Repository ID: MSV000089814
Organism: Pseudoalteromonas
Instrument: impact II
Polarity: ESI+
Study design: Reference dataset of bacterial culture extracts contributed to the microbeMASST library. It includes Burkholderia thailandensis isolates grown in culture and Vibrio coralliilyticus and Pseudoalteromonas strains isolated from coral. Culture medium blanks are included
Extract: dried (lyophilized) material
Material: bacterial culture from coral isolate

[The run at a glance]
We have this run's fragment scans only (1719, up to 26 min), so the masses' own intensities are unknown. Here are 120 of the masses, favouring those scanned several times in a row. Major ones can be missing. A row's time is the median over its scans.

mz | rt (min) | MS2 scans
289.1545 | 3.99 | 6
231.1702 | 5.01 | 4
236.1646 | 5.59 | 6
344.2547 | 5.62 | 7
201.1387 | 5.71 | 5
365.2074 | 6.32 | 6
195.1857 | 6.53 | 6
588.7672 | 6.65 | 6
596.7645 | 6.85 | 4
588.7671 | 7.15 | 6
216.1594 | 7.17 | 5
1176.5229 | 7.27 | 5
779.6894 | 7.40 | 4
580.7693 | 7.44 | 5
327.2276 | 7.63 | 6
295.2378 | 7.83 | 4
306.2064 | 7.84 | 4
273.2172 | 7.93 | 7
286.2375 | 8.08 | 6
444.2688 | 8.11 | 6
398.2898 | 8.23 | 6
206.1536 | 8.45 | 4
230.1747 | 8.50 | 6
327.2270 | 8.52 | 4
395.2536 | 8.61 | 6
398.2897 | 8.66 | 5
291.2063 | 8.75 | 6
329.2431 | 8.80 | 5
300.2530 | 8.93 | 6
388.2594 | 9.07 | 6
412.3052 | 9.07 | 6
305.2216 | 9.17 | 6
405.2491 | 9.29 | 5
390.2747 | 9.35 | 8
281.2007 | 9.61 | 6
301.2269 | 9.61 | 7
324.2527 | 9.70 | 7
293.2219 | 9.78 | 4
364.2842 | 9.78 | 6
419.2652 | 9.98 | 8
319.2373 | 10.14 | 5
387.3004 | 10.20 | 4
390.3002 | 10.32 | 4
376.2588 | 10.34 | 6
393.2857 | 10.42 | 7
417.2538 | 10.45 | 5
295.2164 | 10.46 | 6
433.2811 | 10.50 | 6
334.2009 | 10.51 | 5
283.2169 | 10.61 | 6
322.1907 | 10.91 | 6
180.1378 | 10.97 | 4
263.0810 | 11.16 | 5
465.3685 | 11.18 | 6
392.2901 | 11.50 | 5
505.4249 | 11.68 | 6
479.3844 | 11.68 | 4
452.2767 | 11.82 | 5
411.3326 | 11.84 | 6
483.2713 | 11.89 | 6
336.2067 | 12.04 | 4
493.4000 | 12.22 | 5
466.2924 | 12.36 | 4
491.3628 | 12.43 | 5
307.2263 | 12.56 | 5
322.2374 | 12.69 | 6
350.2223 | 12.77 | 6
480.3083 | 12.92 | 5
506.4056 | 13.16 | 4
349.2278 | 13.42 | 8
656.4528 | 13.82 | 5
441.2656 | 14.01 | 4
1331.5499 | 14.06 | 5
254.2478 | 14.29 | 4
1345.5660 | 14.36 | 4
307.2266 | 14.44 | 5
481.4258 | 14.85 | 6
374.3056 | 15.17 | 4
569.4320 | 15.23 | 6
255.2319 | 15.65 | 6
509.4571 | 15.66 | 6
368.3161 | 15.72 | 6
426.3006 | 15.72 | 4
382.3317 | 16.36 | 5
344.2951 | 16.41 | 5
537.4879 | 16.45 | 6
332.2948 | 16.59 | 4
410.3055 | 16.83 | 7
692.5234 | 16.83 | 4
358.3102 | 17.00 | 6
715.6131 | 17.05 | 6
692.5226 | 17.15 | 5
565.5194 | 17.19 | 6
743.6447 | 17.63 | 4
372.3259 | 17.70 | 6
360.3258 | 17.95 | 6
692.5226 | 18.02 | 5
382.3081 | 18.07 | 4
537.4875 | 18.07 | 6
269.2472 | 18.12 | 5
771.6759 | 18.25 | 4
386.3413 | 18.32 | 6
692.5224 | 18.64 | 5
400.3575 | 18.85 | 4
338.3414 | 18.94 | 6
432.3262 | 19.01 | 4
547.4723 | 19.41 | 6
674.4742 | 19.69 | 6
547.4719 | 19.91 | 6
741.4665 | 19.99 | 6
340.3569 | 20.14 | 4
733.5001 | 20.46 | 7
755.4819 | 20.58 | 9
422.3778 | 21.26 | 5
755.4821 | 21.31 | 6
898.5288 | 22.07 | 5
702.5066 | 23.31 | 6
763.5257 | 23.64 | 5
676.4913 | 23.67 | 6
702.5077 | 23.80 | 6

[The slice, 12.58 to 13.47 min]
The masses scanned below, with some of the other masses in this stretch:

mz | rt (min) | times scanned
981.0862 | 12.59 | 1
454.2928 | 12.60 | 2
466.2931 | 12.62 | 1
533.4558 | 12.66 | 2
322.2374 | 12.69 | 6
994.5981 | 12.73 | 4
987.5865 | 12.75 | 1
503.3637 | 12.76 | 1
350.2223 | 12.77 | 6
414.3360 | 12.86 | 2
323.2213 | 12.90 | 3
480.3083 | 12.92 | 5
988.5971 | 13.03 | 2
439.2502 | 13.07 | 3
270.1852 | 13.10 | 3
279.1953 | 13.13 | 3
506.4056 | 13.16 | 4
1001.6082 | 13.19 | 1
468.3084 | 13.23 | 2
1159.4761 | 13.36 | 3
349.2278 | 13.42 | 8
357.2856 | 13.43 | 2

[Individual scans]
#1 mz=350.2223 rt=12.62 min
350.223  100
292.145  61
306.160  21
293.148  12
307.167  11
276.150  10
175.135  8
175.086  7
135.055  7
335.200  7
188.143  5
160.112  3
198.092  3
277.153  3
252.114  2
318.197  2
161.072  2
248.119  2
[M+H]+ of C22H27N3O; a weak lead is CCc1[nH]c(C=C2N=C(c3ccc[nH]3)C=C2OC)c2c1CCCC2CC or something close to it. (p = 0.51). Likely class: Pyrroles.
Possible structures for C22H27N3O [M+H]+ (probability): CCc1[nH]c(C=C2N=C(c3ccc[nH]3)C=C2OC)c2c1CCCC2CC, p=0.12; COC1=CC(c2ccc[nH]2)=NC1=Cc1[nH]c(C)c2c1C(C(C)C)CCC2 (in silico), p=0.07; none of these, p=0.81
Peaks: 350.223 precursor; 335.200 C21H25N3O+•; 307.167 C19H21N3O+•; 306.160 C19H20N3O+; 292.145 C18H18N3O+; 276.150 C18H18N3+; 198.092 C13H12NO+; 188.143 C13H18N+; 175.135 C12H17N+•; 175.086 C10H11N2O+; 160.112 C11H14N+; 135.055 C7H7N2O+

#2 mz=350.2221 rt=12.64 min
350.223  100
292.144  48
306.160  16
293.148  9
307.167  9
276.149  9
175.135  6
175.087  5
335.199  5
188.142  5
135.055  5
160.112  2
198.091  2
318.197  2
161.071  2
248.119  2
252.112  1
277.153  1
[M+H]+ of C22H27N3O; a weak lead is CCc1[nH]c(C=C2N=C(c3ccc[nH]3)C=C2OC)c2c1CCCC2CC or something close to it. (p = 0.51). Likely class: Pyrroles.
Possible structures for C22H27N3O [M+H]+ (probability): CCc1[nH]c(C=C2N=C(c3ccc[nH]3)C=C2OC)c2c1CCCC2CC, p=0.12; COC1=CC(c2ccc[nH]2)=NC1=Cc1[nH]c(C)c2c1C(C(C)C)CCC2 (in silico), p=0.07; none of these, p=0.81
Peaks: 350.223 precursor; 335.199 C21H25N3O+•; 307.167 C19H21N3O+•; 306.160 C19H20N3O+; 292.144 C18H18N3O+; 276.149 C18H18N3+; 198.091 C13H12NO+; 188.142 C13H18N+; 175.135 C12H17N+•; 175.087 C10H11N2O+; 160.112 C11H14N+; 135.055 C7H7N2O+

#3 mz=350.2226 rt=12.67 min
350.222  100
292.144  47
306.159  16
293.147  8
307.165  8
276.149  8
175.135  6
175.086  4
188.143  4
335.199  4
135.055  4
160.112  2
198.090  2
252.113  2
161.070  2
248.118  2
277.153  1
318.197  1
[M+H]+ of C22H27N3O; a weak lead is CCc1[nH]c(C=C2N=C(c3ccc[nH]3)C=C2OC)c2c1CCCC2CC or something close to it. (p = 0.51). Likely class: Pyrroles.
Possible structures for C22H27N3O [M+H]+ (probability): CCc1[nH]c(C=C2N=C(c3ccc[nH]3)C=C2OC)c2c1CCCC2CC, p=0.12; COC1=CC(c2ccc[nH]2)=NC1=Cc1[nH]c(C)c2c1C(C(C)C)CCC2 (in silico), p=0.07; none of these, p=0.81
Peaks: 350.222 precursor; 306.159 C19H20N3O+; 292.144 C18H18N3O+; 276.149 C18H18N3+; 188.143 C13H18N+; 175.135 C12H17N+•; 175.086 C10H11N2O+; 160.112 C11H14N+; 135.055 C7H7N2O+

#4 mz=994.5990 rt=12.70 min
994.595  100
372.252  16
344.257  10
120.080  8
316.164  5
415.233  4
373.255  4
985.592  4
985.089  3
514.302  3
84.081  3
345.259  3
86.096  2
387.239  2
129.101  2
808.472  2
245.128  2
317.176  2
Fragments with one fitting formula: 120.080 C8H10N+, 86.096 C5H12N+, 84.081 C5H10N+. Possible markers: 120.080 (phenylalanine immonium), 84.081 (lysine or pipecolate immonium).

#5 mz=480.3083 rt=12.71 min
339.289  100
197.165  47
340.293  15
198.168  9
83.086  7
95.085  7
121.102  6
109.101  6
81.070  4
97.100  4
[M+H]+ of LPE 18:1, C23H46NO7P (rule-based lipid annotation).
Peaks: 339.289 C21H39O3+; 121.102 C9H13+; 109.101 C8H13+; 95.085 C7H11+; 83.086 C6H11+; 81.070 C6H9+

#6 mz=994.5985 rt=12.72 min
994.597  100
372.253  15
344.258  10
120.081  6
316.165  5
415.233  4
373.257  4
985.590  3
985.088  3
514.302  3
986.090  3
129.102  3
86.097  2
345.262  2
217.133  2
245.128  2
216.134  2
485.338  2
Fragments with one fitting formula: 129.102 C6H13N2O+, 120.081 C8H10N+, 86.097 C5H12N+. Possible markers: 120.081 (phenylalanine immonium), 86.097 (leucine or isoleucine immonium).

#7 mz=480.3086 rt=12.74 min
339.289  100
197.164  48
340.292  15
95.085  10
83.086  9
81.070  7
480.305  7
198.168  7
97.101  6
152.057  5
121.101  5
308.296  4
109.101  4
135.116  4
LPE 18:1, C23H46NO7P, [M+H]+; lysophosphatidylethanolamine by its class-specific fragments.
Peaks: 480.305 precursor; 339.289 C21H39O3+; 308.296 C20H38NO+; 135.116 C10H15+; 121.101 C9H13+; 109.101 C8H13+; 97.101 C7H13+; 95.085 C7H11+; 83.086 C6H11+; 81.070 C6H9+

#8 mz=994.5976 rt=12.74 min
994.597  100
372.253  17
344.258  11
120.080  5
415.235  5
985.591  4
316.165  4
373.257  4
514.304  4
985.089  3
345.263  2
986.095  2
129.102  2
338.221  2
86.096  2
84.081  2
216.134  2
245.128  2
Fragments with one fitting formula: 120.080 C8H10N+, 86.096 C5H12N+, 84.081 C5H10N+. Possible markers: 120.080 (phenylalanine immonium).

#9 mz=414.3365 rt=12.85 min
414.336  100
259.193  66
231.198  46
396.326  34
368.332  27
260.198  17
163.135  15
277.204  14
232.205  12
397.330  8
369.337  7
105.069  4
Best formula C27H43NO2 as [M+H]+; not identified further.
Peaks: 414.336 precursor; 396.326 C27H42NO+; 368.332 C26H42N+; 277.204 C17H27NO2+•; 259.193 C17H25NO+•; 232.205 C16H26N+; 231.198 C16H25N+•; 163.135 C11H17N+•; 105.069 C8H9+

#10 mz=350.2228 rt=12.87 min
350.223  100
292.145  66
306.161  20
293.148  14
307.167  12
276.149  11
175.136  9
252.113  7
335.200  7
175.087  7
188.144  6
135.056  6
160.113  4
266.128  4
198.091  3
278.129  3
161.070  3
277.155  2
[M+H]+ of C22H27N3O; a weak lead is CCc1[nH]c(C=C2N=C(c3ccc[nH]3)C=C2OC)c2c1CCCC2CC or something close to it. (p = 0.51). Likely class: Pyrroles.
Possible structures for C22H27N3O [M+H]+ (probability): CCc1[nH]c(C=C2N=C(c3ccc[nH]3)C=C2OC)c2c1CCCC2CC, p=0.12; COC1=CC(c2ccc[nH]2)=NC1=Cc1[nH]c(C)c2c1C(C(C)C)CCC2 (in silico), p=0.07; none of these, p=0.81
Peaks: 350.223 precursor; 335.200 C21H25N3O+•; 307.167 C19H21N3O+•; 306.161 C19H20N3O+; 292.145 C18H18N3O+; 278.129 C17H16N3O+; 276.149 C18H18N3+; 266.128 C16H16N3O+; 252.113 C15H14N3O+; 198.091 C13H12NO+; 188.144 C13H18N+; 175.136 C12H17N+•; 175.087 C10H11N2O+; 161.070 C9H9N2O+; 160.113 C11H14N+; 135.056 C7H7N2O+

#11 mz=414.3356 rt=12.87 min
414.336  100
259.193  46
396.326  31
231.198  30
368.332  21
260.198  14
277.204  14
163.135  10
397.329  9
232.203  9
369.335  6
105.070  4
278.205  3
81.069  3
Formula only (level 4): C27H43NO2, [M+H]+.
Peaks: 414.336 precursor; 396.326 C27H42NO+; 368.332 C26H42N+; 277.204 C17H27NO2+•; 259.193 C17H25NO+•; 231.198 C16H25N+•; 163.135 C11H17N+•; 105.070 C8H9+; 81.069 C6H9+

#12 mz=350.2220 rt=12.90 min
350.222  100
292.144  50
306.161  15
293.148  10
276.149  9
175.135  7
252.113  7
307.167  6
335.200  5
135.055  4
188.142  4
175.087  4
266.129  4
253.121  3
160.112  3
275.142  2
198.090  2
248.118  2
[M+H]+ of C22H27N3O; a weak lead is CCc1[nH]c(C=C2N=C(c3ccc[nH]3)C=C2OC)c2c1CCCC2CC or something close to it. (p = 0.51). Likely class: Pyrroles.
Possible structures for C22H27N3O [M+H]+ (probability): CCc1[nH]c(C=C2N=C(c3ccc[nH]3)C=C2OC)c2c1CCCC2CC, p=0.12; COC1=CC(c2ccc[nH]2)=NC1=Cc1[nH]c(C)c2c1C(C(C)C)CCC2 (in silico), p=0.07; none of these, p=0.81
Peaks: 350.222 precursor; 307.167 C19H21N3O+•; 306.161 C19H20N3O+; 292.144 C18H18N3O+; 276.149 C18H18N3+; 275.142 C20H19O+; 266.129 C16H16N3O+; 252.113 C15H14N3O+; 175.135 C12H17N+•; 175.087 C10H11N2O+; 160.112 C11H14N+; 135.055 C7H7N2O+

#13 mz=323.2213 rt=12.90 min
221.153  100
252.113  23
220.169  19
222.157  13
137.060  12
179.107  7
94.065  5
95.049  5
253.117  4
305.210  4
Tentative composition C19H31O4+. (p = 0.60).
Peaks: 305.210 C19H29O3+; 221.153 C14H21O2+; 179.107 C11H15O2+; 137.060 C8H9O2+; 95.049 C6H7O+

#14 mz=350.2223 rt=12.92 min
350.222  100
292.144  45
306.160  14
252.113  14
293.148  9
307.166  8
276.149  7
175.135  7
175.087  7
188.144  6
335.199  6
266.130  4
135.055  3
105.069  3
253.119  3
[M+H]+ of C22H27N3O; a weak lead is CCc1[nH]c(C=C2N=C(c3ccc[nH]3)C=C2OC)c2c1CCCC2CC or something close to it. (p = 0.51). Likely class: Pyrroles.
Possible structures for C22H27N3O [M+H]+ (probability): CCc1[nH]c(C=C2N=C(c3ccc[nH]3)C=C2OC)c2c1CCCC2CC, p=0.12; COC1=CC(c2ccc[nH]2)=NC1=Cc1[nH]c(C)c2c1C(C(C)C)CCC2 (in silico), p=0.07; none of these, p=0.81
Peaks: 350.222 precursor; 335.199 C21H25N3O+•; 306.160 C19H20N3O+; 292.144 C18H18N3O+; 276.149 C18H18N3+; 266.130 C16H16N3O+; 252.113 C15H14N3O+; 188.144 C13H18N+; 175.135 C12H17N+•; 175.087 C10H11N2O+; 135.055 C7H7N2O+; 105.069 C8H9+

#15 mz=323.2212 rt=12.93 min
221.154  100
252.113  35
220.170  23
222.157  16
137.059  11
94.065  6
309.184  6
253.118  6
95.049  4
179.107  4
Tentative composition C19H31O4+. (p = 0.60).
Peaks: 221.154 C14H21O2+; 179.107 C11H15O2+; 137.059 C8H9O2+; 95.049 C6H7O+

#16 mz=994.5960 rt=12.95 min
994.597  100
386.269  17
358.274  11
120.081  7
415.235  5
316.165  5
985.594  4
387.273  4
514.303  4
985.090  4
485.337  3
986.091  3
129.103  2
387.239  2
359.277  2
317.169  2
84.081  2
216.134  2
Fragments with one fitting formula: 129.103 C6H13N2O+, 120.081 C8H10N+, 84.081 C5H10N+. Possible markers: 120.081 (phenylalanine immonium).

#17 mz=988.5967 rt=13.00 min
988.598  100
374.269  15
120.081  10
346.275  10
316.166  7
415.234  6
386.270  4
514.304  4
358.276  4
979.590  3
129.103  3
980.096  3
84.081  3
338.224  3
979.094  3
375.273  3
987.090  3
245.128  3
Fragments with one fitting formula: 129.103 C6H13N2O+, 120.081 C8H10N+, 84.081 C5H10N+. Possible markers: 120.081 (phenylalanine immonium), 84.081 (lysine or pipecolate immonium).

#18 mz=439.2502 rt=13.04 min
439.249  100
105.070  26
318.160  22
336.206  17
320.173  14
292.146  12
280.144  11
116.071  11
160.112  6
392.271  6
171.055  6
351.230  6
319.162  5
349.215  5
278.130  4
Fragments with one fitting formula: 160.112 C11H14N+, 116.071 C5H10NO2+, 105.070 C8H9+.

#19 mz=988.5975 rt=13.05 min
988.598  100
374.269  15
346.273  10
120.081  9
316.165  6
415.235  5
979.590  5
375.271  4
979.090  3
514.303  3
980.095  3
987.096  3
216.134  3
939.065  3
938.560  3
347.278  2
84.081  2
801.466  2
Fragments with one fitting formula: 120.081 C8H10N+, 84.081 C5H10N+. Possible markers: 120.081 (phenylalanine immonium).

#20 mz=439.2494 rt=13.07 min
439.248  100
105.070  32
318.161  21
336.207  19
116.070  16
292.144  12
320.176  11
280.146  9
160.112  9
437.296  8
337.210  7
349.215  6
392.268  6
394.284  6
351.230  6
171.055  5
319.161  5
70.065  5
Fragments with one fitting formula: 160.112 C11H14N+, 116.070 C5H10NO2+, 105.070 C8H9+, 70.065 C4H8N+.

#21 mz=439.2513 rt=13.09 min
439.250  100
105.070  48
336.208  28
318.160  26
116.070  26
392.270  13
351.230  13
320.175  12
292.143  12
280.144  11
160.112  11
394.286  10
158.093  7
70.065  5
Fragments with one fitting formula: 160.112 C11H14N+, 116.070 C5H10NO2+, 105.070 C8H9+, 70.065 C4H8N+.

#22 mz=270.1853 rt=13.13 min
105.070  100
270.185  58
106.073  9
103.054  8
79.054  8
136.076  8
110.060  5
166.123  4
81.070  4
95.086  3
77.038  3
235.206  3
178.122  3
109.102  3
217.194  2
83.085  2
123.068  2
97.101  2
The ion is C18H24NO+. (p = 1.00).
Peaks: 270.185 precursor; 166.123 C10H16NO+; 136.076 C8H10NO+; 110.060 C6H8NO+; 105.070 C8H9+; 103.054 C8H7+; 79.054 C6H7+

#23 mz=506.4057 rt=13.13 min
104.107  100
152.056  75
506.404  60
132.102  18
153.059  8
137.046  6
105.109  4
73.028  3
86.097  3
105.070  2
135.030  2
Tentative composition C28H52N5O3+. This ion alone may not settle the call. (p = 0.53).
Peaks: 506.404 precursor; 152.056 C5H6N5O+; 137.046 C5H5N4O+; 132.102 C6H14NO2+; 104.107 C5H14NO+

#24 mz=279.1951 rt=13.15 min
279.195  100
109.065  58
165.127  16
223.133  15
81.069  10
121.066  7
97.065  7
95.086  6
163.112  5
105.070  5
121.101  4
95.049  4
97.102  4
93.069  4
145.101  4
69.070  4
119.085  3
The ion is C17H27O3+. (p = 0.99).
Peaks: 279.195 precursor; 223.133 C13H19O3+; 165.127 C11H17O+; 163.112 C11H15O+; 145.101 C11H13+; 121.101 C9H13+; 119.085 C9H11+; 109.065 C7H9O+; 105.070 C8H9+; 97.065 C6H9O+; 95.086 C7H11+; 95.049 C6H7O+; 93.069 C7H9+; 81.069 C6H9+; 69.070 C5H9+

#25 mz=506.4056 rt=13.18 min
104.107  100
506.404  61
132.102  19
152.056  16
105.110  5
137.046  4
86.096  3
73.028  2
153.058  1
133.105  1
Tentative formulas, best first: C27H56NO7+, score 0.35. Fragments with one fitting formula: 104.107 C5H14NO+. Possible markers: 104.107 (choline).

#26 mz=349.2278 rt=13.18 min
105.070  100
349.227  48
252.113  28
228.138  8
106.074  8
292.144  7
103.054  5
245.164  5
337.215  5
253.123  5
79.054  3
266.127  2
Tentative formulas, best first: C23H29N2O+, score 0.43. Fragments with one fitting formula: 105.070 C8H9+, 103.054 C8H7+.

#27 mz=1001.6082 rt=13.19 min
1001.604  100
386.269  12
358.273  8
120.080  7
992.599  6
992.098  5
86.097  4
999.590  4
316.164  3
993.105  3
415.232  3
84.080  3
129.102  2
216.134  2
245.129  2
Fragments with one fitting formula: 86.097 C5H12N+, 84.080 C5H10N+. Possible markers: 86.097 (leucine or isoleucine immonium), 84.080 (lysine or pipecolate immonium).

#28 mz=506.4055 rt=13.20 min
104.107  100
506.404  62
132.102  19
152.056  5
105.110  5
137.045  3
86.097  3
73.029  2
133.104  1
Tentative formulas, best first: C27H56NO7+, score 0.79. Fragments with one fitting formula: 104.107 C5H14NO+. Possible markers: 104.107 (choline).

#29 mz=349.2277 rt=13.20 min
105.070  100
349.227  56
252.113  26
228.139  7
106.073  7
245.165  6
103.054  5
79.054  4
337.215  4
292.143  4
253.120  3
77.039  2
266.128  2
Tentative formulas, best first: C23H29N2O+, score 0.60. The first would be C23H28N2O as [M+H]+. Under C23H29N2O+: assigned product ions: 245.165 C15H21N2O+, 228.139 C15H18NO+, 105.070 C8H9+, 103.054 C8H7+, 79.054 C6H7+.

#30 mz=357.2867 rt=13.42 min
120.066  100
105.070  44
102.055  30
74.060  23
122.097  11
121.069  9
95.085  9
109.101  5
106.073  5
Tentative formulas, best first: C18H37N4O3+, score 0.43. Fragments with one fitting formula: 122.097 C8H12N+, 120.066 C4H10NO3+, 109.101 C8H13+, 105.070 C8H9+, 102.055 C4H8NO2+, 95.085 C7H11+, 74.060 C3H8NO+.

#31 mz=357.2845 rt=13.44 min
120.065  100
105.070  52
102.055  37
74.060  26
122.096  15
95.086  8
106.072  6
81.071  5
Tentative formulas, best first: C18H37N4O3+, score 0.12. Fragments with one fitting formula: 122.096 C8H12N+, 120.065 C4H10NO3+, 105.070 C8H9+, 102.055 C4H8NO2+, 95.086 C7H11+, 81.071 C6H9+, 74.060 C3H8NO+.

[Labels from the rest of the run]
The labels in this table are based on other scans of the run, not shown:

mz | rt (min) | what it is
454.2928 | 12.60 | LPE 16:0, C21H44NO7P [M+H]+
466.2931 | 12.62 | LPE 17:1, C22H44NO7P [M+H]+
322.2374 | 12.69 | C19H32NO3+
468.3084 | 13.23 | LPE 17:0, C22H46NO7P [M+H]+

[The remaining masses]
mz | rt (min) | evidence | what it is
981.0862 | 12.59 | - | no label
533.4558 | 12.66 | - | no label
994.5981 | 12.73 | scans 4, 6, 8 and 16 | no label
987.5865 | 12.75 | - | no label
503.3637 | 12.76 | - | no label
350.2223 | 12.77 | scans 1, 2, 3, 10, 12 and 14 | tentatively CCc1[nH]c(C=C2N=C(c3ccc[nH]3)C=C2OC)c2c1CCCC2CC or an isomer, C22H27N3O [M+H]+
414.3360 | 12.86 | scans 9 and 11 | probably C27H43NO2 [M+H]+
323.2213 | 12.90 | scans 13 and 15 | tentatively C19H31O4+
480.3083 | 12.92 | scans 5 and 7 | LPE 18:1, C23H46NO7P [M+H]+
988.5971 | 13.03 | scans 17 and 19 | no label
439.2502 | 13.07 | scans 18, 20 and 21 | no label
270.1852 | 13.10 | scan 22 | C18H24NO+
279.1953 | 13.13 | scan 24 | C17H27O3+
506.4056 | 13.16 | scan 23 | tentatively C28H52N5O3+
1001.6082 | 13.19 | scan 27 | no label
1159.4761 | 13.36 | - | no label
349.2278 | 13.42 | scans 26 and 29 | no label
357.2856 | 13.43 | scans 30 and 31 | no label